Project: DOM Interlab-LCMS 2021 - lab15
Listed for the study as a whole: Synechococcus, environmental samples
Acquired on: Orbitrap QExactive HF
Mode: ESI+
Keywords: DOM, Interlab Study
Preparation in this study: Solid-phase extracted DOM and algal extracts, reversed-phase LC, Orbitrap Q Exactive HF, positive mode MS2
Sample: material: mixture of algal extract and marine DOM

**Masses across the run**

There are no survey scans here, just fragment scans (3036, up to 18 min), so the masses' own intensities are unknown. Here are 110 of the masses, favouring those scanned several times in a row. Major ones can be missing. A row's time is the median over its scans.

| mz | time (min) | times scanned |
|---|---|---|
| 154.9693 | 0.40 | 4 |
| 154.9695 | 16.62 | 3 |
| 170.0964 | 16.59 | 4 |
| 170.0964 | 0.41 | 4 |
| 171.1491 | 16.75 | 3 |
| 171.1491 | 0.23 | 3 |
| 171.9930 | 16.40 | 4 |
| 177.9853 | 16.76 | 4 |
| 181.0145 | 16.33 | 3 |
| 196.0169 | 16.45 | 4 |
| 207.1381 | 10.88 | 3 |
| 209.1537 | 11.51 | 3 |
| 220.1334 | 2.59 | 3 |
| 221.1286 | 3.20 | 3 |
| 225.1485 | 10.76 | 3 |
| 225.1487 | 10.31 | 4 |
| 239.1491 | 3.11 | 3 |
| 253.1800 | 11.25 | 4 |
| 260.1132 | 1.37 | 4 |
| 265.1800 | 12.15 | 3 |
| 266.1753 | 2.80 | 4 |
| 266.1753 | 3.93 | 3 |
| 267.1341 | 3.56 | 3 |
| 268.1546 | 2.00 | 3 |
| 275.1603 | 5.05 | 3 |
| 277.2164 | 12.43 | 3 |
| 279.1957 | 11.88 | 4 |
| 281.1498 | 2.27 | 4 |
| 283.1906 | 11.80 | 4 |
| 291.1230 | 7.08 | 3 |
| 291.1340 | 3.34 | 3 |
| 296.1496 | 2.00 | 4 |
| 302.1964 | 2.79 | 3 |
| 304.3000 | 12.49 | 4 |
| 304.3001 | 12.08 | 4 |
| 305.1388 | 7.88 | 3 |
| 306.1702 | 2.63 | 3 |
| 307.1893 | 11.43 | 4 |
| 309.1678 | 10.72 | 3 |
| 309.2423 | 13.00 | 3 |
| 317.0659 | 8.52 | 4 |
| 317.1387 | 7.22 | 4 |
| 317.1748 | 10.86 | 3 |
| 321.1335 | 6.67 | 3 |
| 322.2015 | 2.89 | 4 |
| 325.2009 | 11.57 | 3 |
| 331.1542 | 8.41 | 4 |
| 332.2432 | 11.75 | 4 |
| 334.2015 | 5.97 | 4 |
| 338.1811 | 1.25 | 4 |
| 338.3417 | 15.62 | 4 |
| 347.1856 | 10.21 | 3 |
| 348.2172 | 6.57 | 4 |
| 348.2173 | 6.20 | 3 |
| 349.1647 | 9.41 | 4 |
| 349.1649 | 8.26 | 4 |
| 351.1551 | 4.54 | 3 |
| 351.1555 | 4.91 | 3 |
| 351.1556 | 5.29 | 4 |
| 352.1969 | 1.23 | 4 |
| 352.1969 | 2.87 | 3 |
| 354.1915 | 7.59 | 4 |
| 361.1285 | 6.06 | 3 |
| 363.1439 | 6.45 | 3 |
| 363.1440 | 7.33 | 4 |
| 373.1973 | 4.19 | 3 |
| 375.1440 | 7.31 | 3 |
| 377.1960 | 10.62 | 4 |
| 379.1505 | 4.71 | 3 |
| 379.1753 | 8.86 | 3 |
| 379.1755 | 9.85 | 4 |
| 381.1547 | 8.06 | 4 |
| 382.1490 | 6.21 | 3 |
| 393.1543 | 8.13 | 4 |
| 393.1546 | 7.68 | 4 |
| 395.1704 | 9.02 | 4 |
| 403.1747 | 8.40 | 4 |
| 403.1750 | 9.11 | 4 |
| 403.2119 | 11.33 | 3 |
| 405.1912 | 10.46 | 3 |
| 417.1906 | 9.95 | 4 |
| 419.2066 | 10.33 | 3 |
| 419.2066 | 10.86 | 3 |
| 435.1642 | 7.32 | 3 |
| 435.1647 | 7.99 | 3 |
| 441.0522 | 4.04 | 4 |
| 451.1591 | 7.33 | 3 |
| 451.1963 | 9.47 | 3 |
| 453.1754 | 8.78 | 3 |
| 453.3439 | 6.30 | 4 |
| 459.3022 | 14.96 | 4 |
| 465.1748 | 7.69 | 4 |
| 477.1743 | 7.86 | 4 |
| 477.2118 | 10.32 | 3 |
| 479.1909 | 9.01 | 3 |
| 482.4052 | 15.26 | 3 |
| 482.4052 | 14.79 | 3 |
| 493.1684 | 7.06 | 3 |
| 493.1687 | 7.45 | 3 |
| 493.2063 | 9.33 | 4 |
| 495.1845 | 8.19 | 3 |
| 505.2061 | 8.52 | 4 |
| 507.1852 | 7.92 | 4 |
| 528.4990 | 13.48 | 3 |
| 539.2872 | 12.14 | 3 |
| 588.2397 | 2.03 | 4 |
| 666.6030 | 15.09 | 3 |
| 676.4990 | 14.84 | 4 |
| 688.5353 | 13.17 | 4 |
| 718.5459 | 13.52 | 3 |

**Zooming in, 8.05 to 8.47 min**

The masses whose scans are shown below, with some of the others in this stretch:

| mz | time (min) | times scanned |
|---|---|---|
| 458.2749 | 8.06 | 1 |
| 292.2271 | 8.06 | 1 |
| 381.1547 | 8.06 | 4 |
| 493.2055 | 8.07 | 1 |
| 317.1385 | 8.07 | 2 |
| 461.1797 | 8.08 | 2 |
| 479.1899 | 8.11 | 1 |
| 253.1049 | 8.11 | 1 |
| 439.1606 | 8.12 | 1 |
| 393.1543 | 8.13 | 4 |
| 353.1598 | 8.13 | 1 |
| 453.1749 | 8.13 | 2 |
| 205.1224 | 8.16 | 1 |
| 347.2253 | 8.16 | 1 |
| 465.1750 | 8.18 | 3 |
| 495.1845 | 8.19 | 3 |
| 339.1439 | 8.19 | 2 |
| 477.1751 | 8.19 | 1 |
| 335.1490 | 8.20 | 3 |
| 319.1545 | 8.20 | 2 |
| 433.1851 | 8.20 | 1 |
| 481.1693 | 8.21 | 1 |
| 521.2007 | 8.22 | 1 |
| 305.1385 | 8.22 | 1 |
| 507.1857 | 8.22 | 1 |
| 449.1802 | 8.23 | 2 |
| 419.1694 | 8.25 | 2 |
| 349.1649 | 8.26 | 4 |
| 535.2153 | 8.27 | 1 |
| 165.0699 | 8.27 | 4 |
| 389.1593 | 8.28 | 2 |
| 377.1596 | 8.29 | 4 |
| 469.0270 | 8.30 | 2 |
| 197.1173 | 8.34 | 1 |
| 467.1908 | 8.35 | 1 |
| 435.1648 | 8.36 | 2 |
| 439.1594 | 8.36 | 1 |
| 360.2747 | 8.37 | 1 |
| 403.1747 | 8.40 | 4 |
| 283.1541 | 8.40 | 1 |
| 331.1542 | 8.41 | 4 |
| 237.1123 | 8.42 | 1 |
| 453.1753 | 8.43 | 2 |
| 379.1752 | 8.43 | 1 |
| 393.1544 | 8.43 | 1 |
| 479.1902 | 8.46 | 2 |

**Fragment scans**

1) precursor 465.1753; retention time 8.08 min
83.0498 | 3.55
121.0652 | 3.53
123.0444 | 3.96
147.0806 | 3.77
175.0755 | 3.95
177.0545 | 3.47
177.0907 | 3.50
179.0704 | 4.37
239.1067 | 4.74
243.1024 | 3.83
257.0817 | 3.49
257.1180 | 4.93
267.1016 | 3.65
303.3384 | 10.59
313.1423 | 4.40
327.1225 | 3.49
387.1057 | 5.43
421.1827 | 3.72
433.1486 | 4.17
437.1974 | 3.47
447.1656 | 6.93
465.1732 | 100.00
Precursor loses H2O to 447.1656. Small ions: 123.0444 C7H7O2+, 121.0652 C8H9O+, 83.0498 C5H7O+.

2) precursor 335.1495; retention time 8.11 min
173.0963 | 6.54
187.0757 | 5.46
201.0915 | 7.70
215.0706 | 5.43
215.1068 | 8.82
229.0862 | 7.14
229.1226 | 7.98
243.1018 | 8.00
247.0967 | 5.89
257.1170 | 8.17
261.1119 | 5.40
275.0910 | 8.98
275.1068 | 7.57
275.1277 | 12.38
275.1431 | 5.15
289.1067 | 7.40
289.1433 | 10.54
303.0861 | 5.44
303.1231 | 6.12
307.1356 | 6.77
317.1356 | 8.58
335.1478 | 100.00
Composition C18H23O6+; not identified further.
Annotated peaks: m/z 173.0963 C12H13O+; m/z 187.0757 C12H11O2+; m/z 201.0915 C13H13O2+; m/z 215.0706 C13H11O3+; m/z 215.1068 C14H15O2+; m/z 229.0862 C14H13O3+; m/z 229.1226 C15H17O2+; m/z 243.1018 C15H15O3+ (loss of C3H8O3); m/z 247.0967 C14H15O4+ (loss of C4H8O2); m/z 257.1170 C16H17O3+ (loss of C2H6O3); m/z 261.1119 C15H17O4+ (loss of C3H6O2); m/z 275.1277 C16H19O4+ (loss of C2H4O2); m/z 289.1433 C17H21O4+ (loss of CH2O2); m/z 303.1231 C17H19O5+ (loss of CH4O); m/z 335.1478 C18H23O6+ precursor

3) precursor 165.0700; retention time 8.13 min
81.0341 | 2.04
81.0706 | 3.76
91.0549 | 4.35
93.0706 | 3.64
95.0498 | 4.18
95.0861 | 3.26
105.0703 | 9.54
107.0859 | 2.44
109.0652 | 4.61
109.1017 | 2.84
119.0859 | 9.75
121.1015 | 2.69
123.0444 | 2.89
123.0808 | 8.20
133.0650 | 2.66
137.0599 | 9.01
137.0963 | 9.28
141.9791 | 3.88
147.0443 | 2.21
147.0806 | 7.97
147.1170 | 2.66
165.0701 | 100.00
Small ions: 91.0549 C7H7+.

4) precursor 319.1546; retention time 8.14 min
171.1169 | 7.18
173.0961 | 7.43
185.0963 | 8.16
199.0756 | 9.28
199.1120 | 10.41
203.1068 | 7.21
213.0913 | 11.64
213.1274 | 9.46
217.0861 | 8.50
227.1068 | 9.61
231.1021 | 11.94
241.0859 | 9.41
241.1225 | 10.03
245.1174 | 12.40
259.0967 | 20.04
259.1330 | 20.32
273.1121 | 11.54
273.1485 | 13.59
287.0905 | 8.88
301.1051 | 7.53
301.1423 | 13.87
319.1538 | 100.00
Composition C18H23O5+; not identified further.
Annotated peaks: m/z 171.1169 C13H15+; m/z 173.0961 C12H13O+; m/z 185.0963 C13H13O+; m/z 199.0756 C13H11O2+; m/z 199.1120 C14H15O+; m/z 203.1068 C13H15O2+; m/z 213.0913 C14H13O2+; m/z 213.1274 C15H17O+; m/z 217.0861 C13H13O3+; m/z 227.1068 C15H15O2+ (loss of C3H8O3); m/z 231.1021 C14H15O3+ (loss of C4H8O2); m/z 241.0859 C15H13O3+; m/z 241.1225 C16H17O2+ (loss of C2H6O3); m/z 245.1174 C15H17O3+ (loss of C3H6O2); m/z 259.0967 C15H15O4+ (loss of C3H8O); m/z 259.1330 C16H19O3+ (loss of C2H4O2); m/z 273.1121 C16H17O4+ (loss of C2H6O); m/z 273.1485 C17H21O3+ (loss of CH2O2); m/z 319.1538 C18H23O5+ precursor

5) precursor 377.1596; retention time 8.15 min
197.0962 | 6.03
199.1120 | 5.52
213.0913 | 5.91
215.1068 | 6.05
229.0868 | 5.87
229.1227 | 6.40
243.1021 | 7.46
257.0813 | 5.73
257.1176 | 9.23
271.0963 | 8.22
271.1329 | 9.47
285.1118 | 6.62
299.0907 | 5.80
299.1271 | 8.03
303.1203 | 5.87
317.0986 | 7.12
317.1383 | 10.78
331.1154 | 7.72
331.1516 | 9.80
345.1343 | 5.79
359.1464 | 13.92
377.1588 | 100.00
Likely formula C20H24O7 ([M+H]+, ion C20H25O7+).
Annotated peaks: m/z 197.0962 C14H13O+; m/z 199.1120 C14H15O+; m/z 213.0913 C14H13O2+; m/z 215.1068 C14H15O2+; m/z 229.0868 C14H13O3+; m/z 229.1227 C15H17O2+; m/z 243.1021 C15H15O3+; m/z 257.0813 C15H13O4+; m/z 257.1176 C16H17O3+; m/z 271.0963 C16H15O4+; m/z 271.1329 C17H19O3+; m/z 285.1118 C17H17O4+ (loss of C3H8O3); m/z 317.1383 C18H21O5+ (loss of C2H4O2); m/z 345.1343 C19H21O6+ (loss of CH4O); m/z 377.1588 C20H25O7+ precursor

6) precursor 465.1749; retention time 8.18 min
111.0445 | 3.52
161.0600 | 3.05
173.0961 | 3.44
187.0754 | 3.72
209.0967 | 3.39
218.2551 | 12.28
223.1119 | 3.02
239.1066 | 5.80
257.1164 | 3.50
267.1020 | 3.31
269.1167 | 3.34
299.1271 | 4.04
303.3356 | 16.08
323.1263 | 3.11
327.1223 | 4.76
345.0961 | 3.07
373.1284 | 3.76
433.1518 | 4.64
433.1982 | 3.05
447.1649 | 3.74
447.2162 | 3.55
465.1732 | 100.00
Precursor loses H2O to 447.1649. Small ions: 111.0445 C6H7O2+.

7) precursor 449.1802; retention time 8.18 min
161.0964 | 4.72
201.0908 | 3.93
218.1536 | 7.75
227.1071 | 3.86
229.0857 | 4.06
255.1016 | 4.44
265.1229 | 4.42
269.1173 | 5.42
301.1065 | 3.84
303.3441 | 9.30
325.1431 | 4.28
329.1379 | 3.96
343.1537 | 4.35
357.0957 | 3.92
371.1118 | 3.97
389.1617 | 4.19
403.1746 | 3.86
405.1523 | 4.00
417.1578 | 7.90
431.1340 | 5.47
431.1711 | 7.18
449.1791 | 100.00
Ion formula probably C23H29O9+.
Annotated peaks: m/z 161.0964 C11H13O+; m/z 201.0908 C13H13O2+; m/z 227.1071 C15H15O2+; m/z 229.0857 C14H13O3+; m/z 255.1016 C16H15O3+; m/z 265.1229 C18H17O2+; m/z 269.1173 C17H17O3+; m/z 325.1431 C20H21O4+; m/z 329.1379 C19H21O5+; m/z 343.1537 C20H23O5+; m/z 389.1617 C21H25O7+ (loss of C2H4O2); m/z 403.1746 C22H27O7+ (loss of CH2O2); m/z 431.1711 C23H27O8+ (loss of H2O); m/z 449.1791 C23H29O9+ precursor

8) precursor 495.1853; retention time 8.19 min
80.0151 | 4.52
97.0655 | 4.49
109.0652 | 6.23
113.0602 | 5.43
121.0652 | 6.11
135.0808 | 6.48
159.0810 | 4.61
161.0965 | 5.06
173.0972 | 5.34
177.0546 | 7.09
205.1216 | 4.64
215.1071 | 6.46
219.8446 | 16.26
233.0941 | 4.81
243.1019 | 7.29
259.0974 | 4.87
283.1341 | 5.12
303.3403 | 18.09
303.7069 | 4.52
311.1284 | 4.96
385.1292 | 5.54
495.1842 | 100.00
Small ions: 135.0808 C9H11O+, 121.0652 C8H9O+, 113.0602 C6H9O2+, 109.0652 C7H9O+, 97.0655 C6H9O+.

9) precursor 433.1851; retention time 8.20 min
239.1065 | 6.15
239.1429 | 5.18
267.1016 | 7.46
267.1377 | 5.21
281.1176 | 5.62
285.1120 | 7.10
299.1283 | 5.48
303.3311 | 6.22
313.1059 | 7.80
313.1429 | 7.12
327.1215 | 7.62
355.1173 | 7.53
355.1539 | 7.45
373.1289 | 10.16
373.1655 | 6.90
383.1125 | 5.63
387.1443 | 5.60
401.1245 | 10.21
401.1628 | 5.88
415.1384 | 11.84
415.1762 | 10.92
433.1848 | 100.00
Ion formula probably C23H29O8+.
Structure candidates for C23H28O8 [M+H]+, most likely first: Salvinorin A, COC(=O)C1CC(OC(C)=O)C(=O)C2C1(C)CCC1C(=O)OC(c3ccoc3)CC12C: 0.23; none of these: 0.77
Annotated peaks: m/z 239.1065 C16H15O2+; m/z 239.1429 C17H19O+; m/z 267.1016 C17H15O3+; m/z 267.1377 C18H19O2+; m/z 281.1176 C18H17O3+; m/z 285.1120 C17H17O4+; m/z 299.1283 C18H19O4+; m/z 355.1173 C20H19O6+; m/z 355.1539 C21H23O5+ (loss of C2H6O3); m/z 373.1289 C20H21O7+ (loss of C3H8O); m/z 373.1655 C21H25O6+ (loss of C2H4O2); m/z 387.1443 C21H23O7+ (loss of C2H6O); m/z 415.1762 C23H27O7+ (loss of H2O); m/z 433.1848 C23H29O8+ precursor

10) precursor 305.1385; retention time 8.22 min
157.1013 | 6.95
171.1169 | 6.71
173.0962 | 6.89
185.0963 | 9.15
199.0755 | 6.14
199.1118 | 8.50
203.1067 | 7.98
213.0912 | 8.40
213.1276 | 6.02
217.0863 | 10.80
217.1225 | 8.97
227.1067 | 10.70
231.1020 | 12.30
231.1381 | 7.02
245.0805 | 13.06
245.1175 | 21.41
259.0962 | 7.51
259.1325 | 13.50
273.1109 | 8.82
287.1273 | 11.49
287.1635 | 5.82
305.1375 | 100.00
Composition C17H21O5+; not identified further.
Annotated peaks: m/z 157.1013 C12H13+; m/z 171.1169 C13H15+; m/z 173.0962 C12H13O+; m/z 185.0963 C13H13O+; m/z 199.0755 C13H11O2+; m/z 199.1118 C14H15O+; m/z 203.1067 C13H15O2+; m/z 213.0912 C14H13O2+ (loss of C3H8O3); m/z 213.1276 C15H17O+ (loss of C2H4O4); m/z 217.0863 C13H13O3+ (loss of C4H8O2); m/z 217.1225 C14H17O2+ (loss of C3H4O3); m/z 227.1067 C15H15O2+ (loss of C2H6O3); m/z 231.1020 C14H15O3+ (loss of C3H6O2); m/z 231.1381 C15H19O2+ (loss of C2H2O3); m/z 245.0805 C14H13O4+ (loss of C3H8O); m/z 245.1175 C15H17O3+ (loss of C2H4O2); m/z 259.0962 C15H15O4+ (loss of C2H6O); m/z 259.1325 C16H19O3+ (loss of CH2O2); m/z 305.1375 C17H21O5+ precursor

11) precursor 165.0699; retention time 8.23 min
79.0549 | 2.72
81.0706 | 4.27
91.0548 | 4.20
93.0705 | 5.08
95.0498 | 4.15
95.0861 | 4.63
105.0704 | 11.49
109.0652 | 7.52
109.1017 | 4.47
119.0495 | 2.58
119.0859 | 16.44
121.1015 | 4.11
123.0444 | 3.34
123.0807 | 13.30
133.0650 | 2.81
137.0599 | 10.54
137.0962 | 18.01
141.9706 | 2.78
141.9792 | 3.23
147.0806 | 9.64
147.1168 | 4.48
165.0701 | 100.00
Small ions: 91.0548 C7H7+.

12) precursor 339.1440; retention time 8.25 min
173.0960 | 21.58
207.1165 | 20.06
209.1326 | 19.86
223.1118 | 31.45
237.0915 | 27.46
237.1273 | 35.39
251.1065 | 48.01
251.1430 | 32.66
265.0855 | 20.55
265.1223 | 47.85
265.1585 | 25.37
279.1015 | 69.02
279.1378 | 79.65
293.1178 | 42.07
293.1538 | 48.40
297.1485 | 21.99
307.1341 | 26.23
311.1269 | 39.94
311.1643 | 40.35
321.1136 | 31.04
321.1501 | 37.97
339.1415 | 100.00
Ion formula probably C17H23O7+. This ion alone may not settle the call.

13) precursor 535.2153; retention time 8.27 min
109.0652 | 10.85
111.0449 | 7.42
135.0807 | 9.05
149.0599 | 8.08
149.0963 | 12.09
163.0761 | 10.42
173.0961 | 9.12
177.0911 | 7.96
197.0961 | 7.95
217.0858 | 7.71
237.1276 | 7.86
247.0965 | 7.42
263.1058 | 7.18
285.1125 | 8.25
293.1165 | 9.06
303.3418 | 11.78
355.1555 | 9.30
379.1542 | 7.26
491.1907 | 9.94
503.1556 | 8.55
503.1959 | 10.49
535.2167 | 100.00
Ion formula probably C25H36NaO11+.
Annotated peaks: m/z 109.0652 C7H9O+; m/z 111.0449 C6H7O2+; m/z 135.0807 C9H11O+; m/z 149.0599 C9H9O2+; m/z 149.0963 C10H13O+; m/z 163.0761 C10H11O2+; m/z 173.0961 C12H13O+; m/z 177.0911 C11H13O2+; m/z 197.0961 C14H13O+; m/z 217.0858 C13H13O3+; m/z 237.1276 C17H17O+; m/z 247.0965 C14H15O4+; m/z 263.1058 C16H16NaO2+; m/z 285.1125 C17H17O4+; m/z 293.1165 C17H18NaO3+; m/z 379.1542 C23H23O5+; m/z 535.2167 C25H36NaO11+ precursor

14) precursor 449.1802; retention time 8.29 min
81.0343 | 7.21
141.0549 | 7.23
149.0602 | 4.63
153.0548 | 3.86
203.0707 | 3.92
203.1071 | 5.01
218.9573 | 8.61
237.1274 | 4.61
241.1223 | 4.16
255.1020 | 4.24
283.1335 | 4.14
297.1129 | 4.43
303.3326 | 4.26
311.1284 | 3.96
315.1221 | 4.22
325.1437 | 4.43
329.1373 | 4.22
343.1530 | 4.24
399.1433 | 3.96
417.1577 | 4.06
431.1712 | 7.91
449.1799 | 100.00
Ion formula probably C23H29O9+.
Annotated peaks: m/z 81.0343 C5H5O+; m/z 141.0549 C7H9O3+; m/z 149.0602 C9H9O2+; m/z 153.0548 C8H9O3+; m/z 203.0707 C12H11O3+; m/z 203.1071 C13H15O2+; m/z 237.1274 C17H17O+; m/z 241.1223 C16H17O2+; m/z 255.1020 C16H15O3+; m/z 283.1335 C18H19O3+; m/z 297.1129 C18H17O4+; m/z 311.1284 C19H19O4+; m/z 325.1437 C20H21O4+; m/z 399.1433 C22H23O7+; m/z 431.1712 C23H27O8+ (loss of H2O); m/z 449.1799 C23H29O9+ precursor

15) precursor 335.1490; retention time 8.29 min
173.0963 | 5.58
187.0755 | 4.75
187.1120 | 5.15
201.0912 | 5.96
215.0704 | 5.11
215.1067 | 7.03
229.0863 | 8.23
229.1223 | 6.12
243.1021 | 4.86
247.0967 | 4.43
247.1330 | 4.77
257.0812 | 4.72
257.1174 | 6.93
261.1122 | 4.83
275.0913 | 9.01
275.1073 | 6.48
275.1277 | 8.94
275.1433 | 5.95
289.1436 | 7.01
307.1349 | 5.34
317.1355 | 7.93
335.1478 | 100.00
Composition C18H23O6+; not identified further.
Annotated peaks: m/z 173.0963 C12H13O+; m/z 187.0755 C12H11O2+; m/z 187.1120 C13H15O+; m/z 201.0912 C13H13O2+; m/z 215.0704 C13H11O3+; m/z 215.1067 C14H15O2+; m/z 229.0863 C14H13O3+; m/z 229.1223 C15H17O2+; m/z 243.1021 C15H15O3+ (loss of C3H8O3); m/z 247.0967 C14H15O4+ (loss of C4H8O2); m/z 247.1330 C15H19O3+ (loss of C3H4O3); m/z 257.0812 C15H13O4+; m/z 257.1174 C16H17O3+ (loss of C2H6O3); m/z 261.1122 C15H17O4+ (loss of C3H6O2); m/z 275.0913 C15H15O5+ (loss of C3H8O); m/z 275.1277 C16H19O4+ (loss of C2H4O2); m/z 289.1436 C17H21O4+ (loss of CH2O2); m/z 335.1478 C18H23O6+ precursor

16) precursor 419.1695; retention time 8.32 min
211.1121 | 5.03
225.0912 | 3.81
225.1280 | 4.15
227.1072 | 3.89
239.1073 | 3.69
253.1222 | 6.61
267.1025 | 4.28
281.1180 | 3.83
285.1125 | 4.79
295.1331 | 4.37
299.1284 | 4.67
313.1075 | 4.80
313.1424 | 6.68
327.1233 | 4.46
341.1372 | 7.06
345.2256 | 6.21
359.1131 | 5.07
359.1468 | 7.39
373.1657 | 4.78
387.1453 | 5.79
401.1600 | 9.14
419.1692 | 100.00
Likely formula C22H26O8 ([M+H]+, ion C22H27O8+).
Annotated peaks: m/z 211.1121 C15H15O+; m/z 225.0912 C15H13O2+; m/z 225.1280 C16H17O+; m/z 227.1072 C15H15O2+; m/z 239.1073 C16H15O2+; m/z 253.1222 C17H17O2+; m/z 267.1025 C17H15O3+; m/z 281.1180 C18H17O3+; m/z 285.1125 C17H17O4+; m/z 295.1331 C19H19O3+; m/z 299.1284 C18H19O4+; m/z 313.1075 C18H17O5+; m/z 327.1233 C19H19O5+ (loss of C3H8O3); m/z 359.1131 C19H19O7+ (loss of C3H8O); m/z 373.1657 C21H25O6+ (loss of CH2O2); m/z 387.1453 C21H23O7+ (loss of CH4O); m/z 401.1600 C22H25O7+ (loss of H2O); m/z 419.1692 C22H27O8+ precursor

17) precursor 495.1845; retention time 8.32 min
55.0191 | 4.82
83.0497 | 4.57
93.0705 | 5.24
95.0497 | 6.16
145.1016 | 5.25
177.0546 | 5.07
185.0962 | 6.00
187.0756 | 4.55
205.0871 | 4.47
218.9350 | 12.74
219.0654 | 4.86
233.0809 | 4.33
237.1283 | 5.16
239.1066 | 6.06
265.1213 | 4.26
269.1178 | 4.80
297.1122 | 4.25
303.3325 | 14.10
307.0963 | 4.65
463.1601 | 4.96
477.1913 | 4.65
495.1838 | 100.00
Precursor loses CH4O to 463.1601. Small ions: 145.1016 C11H13+, 95.0497 C6H7O+, 93.0705 C7H9+, 83.0497 C5H7O+.

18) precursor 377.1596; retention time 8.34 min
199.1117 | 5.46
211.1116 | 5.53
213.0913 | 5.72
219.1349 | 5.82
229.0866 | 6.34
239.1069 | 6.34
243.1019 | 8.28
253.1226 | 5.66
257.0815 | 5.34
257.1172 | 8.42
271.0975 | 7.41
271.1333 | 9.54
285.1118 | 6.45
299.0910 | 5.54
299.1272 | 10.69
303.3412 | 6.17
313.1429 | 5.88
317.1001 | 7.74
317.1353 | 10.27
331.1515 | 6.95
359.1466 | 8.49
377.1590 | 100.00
Likely formula C20H24O7 ([M+H]+, ion C20H25O7+).
Annotated peaks: m/z 199.1117 C14H15O+; m/z 211.1116 C15H15O+; m/z 213.0913 C14H13O2+; m/z 229.0866 C14H13O3+; m/z 239.1069 C16H15O2+; m/z 243.1019 C15H15O3+; m/z 253.1226 C17H17O2+; m/z 257.0815 C15H13O4+; m/z 257.1172 C16H17O3+; m/z 271.0975 C16H15O4+; m/z 271.1333 C17H19O3+; m/z 285.1118 C17H17O4+ (loss of C3H8O3); m/z 377.1590 C20H25O7+ precursor

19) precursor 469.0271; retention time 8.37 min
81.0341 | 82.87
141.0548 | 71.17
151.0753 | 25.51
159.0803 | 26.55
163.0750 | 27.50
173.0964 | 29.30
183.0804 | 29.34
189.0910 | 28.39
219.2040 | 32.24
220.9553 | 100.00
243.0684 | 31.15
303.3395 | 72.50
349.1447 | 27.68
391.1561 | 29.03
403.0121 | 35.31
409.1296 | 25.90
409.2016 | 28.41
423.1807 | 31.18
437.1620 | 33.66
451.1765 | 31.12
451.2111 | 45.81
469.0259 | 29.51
Small ions: 141.0548 C7H9O3+, 81.0341 C5H5O+.

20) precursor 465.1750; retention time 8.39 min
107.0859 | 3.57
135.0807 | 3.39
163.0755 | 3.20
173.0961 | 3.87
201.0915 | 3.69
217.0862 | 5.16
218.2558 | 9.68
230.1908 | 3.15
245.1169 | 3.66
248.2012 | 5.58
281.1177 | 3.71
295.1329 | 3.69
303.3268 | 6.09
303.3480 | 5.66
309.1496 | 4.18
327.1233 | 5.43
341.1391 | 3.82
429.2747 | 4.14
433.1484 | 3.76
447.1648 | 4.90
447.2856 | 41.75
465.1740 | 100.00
Ion formula probably C23H29O10+. A better scan would help confirm this.

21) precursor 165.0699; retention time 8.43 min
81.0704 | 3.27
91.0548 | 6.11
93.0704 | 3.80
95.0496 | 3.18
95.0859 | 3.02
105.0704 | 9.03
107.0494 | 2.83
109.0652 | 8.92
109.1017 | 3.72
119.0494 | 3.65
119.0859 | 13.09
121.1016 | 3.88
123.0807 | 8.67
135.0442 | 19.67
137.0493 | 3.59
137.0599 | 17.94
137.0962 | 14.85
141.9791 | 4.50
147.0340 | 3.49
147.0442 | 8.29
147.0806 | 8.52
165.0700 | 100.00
Small ions: 91.0548 C7H7+.

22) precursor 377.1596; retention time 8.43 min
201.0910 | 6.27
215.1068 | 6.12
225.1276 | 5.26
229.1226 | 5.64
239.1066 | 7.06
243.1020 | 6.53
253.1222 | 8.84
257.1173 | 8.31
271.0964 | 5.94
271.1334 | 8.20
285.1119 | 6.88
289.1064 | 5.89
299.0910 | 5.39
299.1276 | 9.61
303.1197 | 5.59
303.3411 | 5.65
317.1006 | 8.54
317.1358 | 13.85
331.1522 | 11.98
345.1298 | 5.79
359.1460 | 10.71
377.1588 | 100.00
Likely formula C20H24O7 ([M+H]+, ion C20H25O7+).
Annotated peaks: m/z 201.0910 C13H13O2+; m/z 215.1068 C14H15O2+; m/z 225.1276 C16H17O+; m/z 229.1226 C15H17O2+; m/z 239.1066 C16H15O2+; m/z 243.1020 C15H15O3+; m/z 253.1222 C17H17O2+; m/z 257.1173 C16H17O3+; m/z 271.0964 C16H15O4+; m/z 271.1334 C17H19O3+; m/z 285.1119 C17H17O4+ (loss of C3H8O3); m/z 299.1276 C18H19O4+ (loss of C2H6O3); m/z 377.1588 C20H25O7+ precursor

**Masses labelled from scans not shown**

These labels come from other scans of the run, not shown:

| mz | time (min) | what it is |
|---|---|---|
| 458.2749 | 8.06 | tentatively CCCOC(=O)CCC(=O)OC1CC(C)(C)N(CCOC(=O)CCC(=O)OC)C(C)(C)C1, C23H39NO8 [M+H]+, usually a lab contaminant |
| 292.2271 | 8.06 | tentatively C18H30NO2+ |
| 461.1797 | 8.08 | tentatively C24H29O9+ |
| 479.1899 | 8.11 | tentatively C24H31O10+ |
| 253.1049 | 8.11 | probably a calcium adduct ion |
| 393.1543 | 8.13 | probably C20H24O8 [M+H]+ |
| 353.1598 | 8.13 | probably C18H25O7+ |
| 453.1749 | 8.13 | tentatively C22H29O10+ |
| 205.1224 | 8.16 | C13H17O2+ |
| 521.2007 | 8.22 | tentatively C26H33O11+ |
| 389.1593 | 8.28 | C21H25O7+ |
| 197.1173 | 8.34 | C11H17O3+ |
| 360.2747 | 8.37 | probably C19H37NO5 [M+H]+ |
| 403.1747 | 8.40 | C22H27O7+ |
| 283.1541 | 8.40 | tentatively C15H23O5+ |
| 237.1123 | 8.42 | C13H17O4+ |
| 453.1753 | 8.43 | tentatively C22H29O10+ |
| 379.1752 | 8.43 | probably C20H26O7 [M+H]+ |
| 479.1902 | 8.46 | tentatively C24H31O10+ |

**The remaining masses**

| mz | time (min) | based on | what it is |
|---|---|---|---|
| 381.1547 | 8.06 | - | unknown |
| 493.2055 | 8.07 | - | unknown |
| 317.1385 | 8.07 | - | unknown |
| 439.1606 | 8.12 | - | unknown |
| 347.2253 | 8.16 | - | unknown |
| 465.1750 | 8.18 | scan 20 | tentatively C23H29O10+ |
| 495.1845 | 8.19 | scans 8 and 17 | unknown |
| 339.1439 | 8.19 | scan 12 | tentatively C17H23O7+ |
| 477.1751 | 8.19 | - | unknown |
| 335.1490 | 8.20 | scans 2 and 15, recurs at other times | C18H23O6+ (perhaps background, or a peak's tail) |
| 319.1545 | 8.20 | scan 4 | C18H23O5+ |
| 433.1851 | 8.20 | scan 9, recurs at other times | tentatively C23H29O8+ (perhaps background, or a peak's tail) |
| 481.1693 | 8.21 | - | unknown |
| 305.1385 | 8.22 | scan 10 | C17H21O5+ |
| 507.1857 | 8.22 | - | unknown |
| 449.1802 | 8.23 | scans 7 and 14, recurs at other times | tentatively C23H29O9+ (perhaps background, or a peak's tail) |
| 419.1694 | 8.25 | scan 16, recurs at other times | probably C22H26O8 [M+H]+ (perhaps background, or a peak's tail) |
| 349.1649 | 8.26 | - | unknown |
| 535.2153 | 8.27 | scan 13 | tentatively C25H36NaO11+ |
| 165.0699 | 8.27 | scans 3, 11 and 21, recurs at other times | unknown (perhaps background, or a peak's tail) |
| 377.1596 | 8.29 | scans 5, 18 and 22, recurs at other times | probably C20H24O7 [M+H]+ (perhaps background, or a peak's tail) |
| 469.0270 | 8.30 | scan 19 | unknown |
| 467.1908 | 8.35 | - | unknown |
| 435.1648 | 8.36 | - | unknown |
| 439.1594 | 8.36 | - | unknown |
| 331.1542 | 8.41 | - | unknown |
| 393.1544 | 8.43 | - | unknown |